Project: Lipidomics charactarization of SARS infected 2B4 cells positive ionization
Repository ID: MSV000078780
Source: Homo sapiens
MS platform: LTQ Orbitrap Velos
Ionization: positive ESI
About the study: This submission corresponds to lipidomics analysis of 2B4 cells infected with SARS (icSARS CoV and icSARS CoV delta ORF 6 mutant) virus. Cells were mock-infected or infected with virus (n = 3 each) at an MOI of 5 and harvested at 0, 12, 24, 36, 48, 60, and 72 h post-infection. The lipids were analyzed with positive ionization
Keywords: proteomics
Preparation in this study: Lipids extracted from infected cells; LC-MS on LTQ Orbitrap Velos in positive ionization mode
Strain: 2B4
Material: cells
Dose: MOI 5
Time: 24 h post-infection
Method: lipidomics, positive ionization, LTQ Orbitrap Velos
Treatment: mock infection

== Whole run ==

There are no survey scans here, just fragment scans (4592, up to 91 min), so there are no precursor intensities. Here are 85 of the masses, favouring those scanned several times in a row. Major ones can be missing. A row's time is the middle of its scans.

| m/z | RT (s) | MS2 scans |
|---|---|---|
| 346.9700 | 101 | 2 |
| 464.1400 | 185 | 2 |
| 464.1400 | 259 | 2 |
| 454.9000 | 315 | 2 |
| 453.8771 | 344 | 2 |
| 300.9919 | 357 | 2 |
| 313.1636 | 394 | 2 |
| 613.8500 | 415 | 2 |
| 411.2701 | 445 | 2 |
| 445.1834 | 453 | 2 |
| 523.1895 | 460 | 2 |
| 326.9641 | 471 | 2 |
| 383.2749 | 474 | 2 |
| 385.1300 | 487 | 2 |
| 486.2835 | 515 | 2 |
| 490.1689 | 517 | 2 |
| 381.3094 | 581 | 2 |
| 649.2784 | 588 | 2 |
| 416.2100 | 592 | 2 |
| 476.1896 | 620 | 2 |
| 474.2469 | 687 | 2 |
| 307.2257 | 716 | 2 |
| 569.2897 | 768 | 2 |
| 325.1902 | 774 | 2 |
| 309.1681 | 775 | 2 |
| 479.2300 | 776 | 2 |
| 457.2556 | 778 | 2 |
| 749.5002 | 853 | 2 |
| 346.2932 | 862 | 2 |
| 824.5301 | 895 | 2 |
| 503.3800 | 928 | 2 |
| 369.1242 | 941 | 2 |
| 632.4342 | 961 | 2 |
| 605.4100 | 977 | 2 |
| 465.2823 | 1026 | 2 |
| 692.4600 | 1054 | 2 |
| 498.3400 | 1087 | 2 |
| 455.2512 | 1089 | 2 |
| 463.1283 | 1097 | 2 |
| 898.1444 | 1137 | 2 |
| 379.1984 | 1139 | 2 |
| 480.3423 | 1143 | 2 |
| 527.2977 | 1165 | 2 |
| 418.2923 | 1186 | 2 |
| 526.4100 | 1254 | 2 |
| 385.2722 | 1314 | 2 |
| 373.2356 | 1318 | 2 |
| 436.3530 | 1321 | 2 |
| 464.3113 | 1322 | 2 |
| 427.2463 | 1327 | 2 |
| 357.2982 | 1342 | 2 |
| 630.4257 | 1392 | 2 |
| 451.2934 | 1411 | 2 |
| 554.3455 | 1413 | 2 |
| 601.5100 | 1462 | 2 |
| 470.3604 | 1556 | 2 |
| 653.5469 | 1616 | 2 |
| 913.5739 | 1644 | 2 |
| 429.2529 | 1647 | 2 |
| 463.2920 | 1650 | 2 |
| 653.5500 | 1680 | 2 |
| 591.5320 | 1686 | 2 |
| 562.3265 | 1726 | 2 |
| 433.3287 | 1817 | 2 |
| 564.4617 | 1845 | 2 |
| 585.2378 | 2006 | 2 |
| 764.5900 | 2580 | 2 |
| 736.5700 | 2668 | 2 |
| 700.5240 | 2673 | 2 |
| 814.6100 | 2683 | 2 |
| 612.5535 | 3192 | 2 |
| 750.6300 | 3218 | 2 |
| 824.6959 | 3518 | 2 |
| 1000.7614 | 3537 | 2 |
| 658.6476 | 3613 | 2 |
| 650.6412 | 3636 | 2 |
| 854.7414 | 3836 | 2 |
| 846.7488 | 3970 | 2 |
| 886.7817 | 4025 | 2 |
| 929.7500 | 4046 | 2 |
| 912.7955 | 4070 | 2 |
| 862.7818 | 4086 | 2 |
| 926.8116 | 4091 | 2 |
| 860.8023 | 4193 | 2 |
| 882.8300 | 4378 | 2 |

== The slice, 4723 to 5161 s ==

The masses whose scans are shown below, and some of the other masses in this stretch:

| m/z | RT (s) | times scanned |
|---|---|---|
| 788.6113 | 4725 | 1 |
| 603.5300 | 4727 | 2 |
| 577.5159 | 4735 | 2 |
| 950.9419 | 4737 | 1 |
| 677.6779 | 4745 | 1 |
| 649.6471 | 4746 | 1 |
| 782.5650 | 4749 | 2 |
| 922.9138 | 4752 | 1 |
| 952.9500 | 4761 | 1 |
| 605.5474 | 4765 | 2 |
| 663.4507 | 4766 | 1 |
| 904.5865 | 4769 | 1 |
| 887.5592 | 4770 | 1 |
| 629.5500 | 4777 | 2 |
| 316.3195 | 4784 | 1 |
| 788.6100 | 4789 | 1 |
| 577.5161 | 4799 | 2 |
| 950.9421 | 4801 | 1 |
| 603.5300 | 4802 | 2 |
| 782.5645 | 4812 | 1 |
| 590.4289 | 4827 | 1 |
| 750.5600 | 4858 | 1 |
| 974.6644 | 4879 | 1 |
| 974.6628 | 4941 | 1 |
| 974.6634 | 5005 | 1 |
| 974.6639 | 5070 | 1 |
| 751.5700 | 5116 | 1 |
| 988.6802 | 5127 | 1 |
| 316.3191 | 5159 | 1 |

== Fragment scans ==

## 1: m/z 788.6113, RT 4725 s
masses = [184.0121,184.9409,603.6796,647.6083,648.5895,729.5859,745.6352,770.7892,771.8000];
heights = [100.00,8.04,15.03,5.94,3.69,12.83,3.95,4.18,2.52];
Best ion formula, uncertain: C44H87NO8P+. Confidence 0.66.
Peak assignments: 647.6083 C39H84O4P+; 603.6796 C43H87+

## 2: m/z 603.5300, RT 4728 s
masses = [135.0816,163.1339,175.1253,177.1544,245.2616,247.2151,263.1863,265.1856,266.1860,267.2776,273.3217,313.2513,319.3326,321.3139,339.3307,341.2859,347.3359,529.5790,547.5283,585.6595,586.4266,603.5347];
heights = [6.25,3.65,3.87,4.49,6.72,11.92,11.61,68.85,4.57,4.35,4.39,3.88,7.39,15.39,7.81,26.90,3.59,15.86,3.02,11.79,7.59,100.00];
Composition C39H71O4+; not identified further. A better scan would help confirm this. Some main peaks are unassigned, so the spectrum may be mixed.

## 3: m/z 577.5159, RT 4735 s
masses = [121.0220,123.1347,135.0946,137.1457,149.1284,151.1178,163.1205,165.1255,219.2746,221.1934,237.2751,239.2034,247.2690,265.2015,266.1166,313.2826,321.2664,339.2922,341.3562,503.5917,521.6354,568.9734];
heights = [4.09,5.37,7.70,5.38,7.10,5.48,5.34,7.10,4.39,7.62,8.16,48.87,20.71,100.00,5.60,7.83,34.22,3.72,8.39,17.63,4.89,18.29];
Composition C37H69O4+; not identified further. A better scan would help confirm this. Some main peaks are unassigned, so the spectrum may be mixed.

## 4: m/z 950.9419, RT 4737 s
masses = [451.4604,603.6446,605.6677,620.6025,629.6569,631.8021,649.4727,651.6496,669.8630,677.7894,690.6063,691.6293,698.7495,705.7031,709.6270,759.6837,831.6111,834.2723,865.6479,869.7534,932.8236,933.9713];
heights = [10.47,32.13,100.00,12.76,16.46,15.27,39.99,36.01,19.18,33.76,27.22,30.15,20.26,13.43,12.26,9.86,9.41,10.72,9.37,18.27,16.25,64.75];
Best ion formula, uncertain: C61H124NO5+. A better scan would help confirm this.

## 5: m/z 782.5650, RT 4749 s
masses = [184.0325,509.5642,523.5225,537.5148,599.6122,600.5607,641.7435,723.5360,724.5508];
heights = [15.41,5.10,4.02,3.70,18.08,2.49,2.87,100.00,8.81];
Composition C42H82NNaO8P+; not identified further. A better scan would help confirm this.

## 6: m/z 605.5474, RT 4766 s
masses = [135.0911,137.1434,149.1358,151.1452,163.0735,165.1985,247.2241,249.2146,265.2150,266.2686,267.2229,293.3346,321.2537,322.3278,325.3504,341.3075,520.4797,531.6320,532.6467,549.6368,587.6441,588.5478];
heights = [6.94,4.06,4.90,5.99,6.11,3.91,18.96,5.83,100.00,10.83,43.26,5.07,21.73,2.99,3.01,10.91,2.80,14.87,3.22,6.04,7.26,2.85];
Best ion formula, uncertain: C39H73O4+.

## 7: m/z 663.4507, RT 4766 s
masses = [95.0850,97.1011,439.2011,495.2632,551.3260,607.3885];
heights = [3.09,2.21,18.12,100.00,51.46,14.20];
[M+H]+ of C42H63O4P; probably Tris(2,4-di-tert-butylphenyl)phosphate, CC(C)(C)c1ccc(OP(=O)(Oc2ccc(C(C)(C)C)cc2C(C)(C)C)Oc2ccc(C(C)(C)C)cc2C(C)(C)C)c(C(C)(C)C)c1 or a near isomer. Confidence 0.75.
Candidates for C42H63O4P [M+H]+, with the chance of each: 43% Tris(2,4-di-tert-butylphenyl)phosphate, CC(C)(C)c1ccc(OP(=O)(Oc2ccc(C(C)(C)C)cc2C(C)(C)C)Oc2ccc(C(C)(C)C)cc2C(C)(C)C)c(C(C)(C)C)c1; 4% tris(3,5-ditert-butylphenyl) phosphate, CC(C)(C)c1cc(OP(=O)(Oc2cc(C(C)(C)C)cc(C(C)(C)C)c2)Oc2cc(C(C)(C)C)cc(C(C)(C)C)c2)cc(C(C)(C)C)c1; 53% other
Peak assignments: 607.3885 C38H56O4P+ (loss of C4H8); 551.3260 C34H48O4P+; 495.2632 C30H40O4P+; 439.2011 C26H32O4P+

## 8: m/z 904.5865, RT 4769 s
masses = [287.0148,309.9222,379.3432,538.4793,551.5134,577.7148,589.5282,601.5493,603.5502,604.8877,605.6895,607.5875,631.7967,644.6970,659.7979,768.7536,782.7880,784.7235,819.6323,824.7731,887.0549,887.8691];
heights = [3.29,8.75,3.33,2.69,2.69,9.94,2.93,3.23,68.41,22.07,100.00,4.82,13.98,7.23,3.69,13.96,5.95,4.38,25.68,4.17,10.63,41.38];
Best ion formula, uncertain: C47H87NO13P+. Some main peaks are unassigned, so the spectrum may be mixed.

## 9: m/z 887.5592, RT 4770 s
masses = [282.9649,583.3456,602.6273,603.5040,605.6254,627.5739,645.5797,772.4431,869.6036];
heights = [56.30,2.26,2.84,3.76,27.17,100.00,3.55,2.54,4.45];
Composition C45H85NaO13P+; not identified further. A better scan would help confirm this.

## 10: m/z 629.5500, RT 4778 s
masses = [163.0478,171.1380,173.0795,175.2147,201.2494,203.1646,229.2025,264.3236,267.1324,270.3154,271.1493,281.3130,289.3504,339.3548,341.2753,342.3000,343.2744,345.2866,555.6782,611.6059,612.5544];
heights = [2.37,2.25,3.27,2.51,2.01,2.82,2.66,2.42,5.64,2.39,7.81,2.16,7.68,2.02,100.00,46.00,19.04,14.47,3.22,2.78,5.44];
Best ion formula, uncertain: C41H73O4+. A better scan would help confirm this. Some main peaks are unassigned, so the spectrum may be mixed.

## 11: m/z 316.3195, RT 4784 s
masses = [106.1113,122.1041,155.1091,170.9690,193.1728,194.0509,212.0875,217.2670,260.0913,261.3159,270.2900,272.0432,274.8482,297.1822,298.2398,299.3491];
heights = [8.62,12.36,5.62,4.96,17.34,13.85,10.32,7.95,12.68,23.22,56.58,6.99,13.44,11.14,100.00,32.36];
Best ion formula, uncertain: C19H42NO2+.

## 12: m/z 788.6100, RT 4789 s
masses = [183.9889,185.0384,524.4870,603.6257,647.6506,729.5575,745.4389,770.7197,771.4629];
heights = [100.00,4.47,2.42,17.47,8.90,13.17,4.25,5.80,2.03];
Best ion formula, uncertain: C44H87NO8P+. A better scan would help confirm this.

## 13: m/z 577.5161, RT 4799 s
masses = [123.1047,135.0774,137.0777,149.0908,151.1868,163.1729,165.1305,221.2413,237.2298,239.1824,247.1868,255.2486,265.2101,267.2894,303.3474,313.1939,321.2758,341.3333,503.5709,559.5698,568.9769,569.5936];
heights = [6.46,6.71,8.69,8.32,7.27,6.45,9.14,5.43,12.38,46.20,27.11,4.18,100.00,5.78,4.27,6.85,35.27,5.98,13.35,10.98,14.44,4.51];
Composition C37H69O4+; not identified further. A better scan would help confirm this.

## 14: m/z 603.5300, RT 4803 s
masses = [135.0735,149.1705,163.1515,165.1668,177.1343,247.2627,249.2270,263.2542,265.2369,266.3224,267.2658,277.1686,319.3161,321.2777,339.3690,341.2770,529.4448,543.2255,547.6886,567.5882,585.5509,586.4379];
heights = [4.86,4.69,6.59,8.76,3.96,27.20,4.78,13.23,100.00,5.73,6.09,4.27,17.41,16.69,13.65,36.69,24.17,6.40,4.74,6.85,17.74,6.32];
Composition C39H71O4+; not identified further. A better scan would help confirm this. Some main peaks are unassigned, so the spectrum may be mixed.

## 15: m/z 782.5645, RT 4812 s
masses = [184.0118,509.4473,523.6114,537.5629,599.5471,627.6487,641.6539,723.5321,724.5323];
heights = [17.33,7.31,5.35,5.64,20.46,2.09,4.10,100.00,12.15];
Probably PC 34:1, C42H82NO8P, as [M+Na]+. A better scan would help confirm this. Confidence 0.89.
Peak assignments: 723.5321 C42H76O7P+; 184.0118 C5H8NNaO3P+

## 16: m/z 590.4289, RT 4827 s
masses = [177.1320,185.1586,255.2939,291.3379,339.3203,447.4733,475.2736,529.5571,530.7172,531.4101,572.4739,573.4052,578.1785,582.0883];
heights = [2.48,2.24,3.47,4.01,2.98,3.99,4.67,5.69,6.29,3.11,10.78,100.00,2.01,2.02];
Best ion formula, uncertain: C37H56N3O3+. Confidence 0.55.
Peak assignments: 573.4052 C37H53N2O3+ (loss of NH3)

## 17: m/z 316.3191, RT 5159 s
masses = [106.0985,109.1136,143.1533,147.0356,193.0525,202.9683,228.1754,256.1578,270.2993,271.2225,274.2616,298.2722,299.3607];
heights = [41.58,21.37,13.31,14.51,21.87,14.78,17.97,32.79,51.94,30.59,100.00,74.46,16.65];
Best ion formula, uncertain: C19H42NO2+.

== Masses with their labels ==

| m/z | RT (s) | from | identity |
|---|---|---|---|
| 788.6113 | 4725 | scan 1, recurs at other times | tentatively C44H87NO8P+ (perhaps background, or a peak's tail) |
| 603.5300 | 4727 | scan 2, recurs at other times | probably C39H71O4+ (the spectrum may be mixed) (perhaps background, or a peak's tail) |
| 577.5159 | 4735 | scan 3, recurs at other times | probably C37H69O4+ (the spectrum may be mixed) (perhaps background, or a peak's tail) |
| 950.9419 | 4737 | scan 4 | tentatively C61H124NO5+ |
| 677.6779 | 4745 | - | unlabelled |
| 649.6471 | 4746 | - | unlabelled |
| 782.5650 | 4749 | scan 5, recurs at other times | probably C42H82NNaO8P+ (perhaps background, or a peak's tail) |
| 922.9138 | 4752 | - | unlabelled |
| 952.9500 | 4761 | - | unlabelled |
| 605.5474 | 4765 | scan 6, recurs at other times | tentatively C39H73O4+ (perhaps background, or a peak's tail) |
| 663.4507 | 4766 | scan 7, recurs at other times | likely Tris(2,4-di-tert-butylphenyl)phosphate or an isomer, C42H63O4P [M+H]+, usually a lab contaminant (perhaps background, or a peak's tail) |
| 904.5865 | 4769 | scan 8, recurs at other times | tentatively C47H87NO13P+ (the spectrum may be mixed) (perhaps background, or a peak's tail) |
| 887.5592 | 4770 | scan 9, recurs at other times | probably C45H85NaO13P+ (perhaps background, or a peak's tail) |
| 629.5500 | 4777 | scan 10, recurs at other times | tentatively C41H73O4+ (the spectrum may be mixed) (perhaps background, or a peak's tail) |
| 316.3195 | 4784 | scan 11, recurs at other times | tentatively C19H42NO2+ (perhaps background, or a peak's tail) |
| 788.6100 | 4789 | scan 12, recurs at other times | tentatively C44H87NO8P+ (perhaps background, or a peak's tail) |
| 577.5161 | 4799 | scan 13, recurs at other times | probably C37H69O4+ (perhaps background, or a peak's tail) |
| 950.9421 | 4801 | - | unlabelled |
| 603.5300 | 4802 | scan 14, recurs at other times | probably C39H71O4+ (the spectrum may be mixed) (perhaps background, or a peak's tail) |
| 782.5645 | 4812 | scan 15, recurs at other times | likely PC 34:1, C42H82NO8P [M+Na]+ (perhaps background, or a peak's tail) |
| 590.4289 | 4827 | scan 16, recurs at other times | tentatively C37H56N3O3+ (perhaps background, or a peak's tail) |
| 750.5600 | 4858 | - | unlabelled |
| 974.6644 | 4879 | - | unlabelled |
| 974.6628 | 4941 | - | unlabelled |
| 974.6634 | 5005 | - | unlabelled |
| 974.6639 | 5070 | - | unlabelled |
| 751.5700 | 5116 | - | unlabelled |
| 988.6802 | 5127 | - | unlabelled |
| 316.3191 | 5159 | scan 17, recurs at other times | tentatively C19H42NO2+ (perhaps background, or a peak's tail) |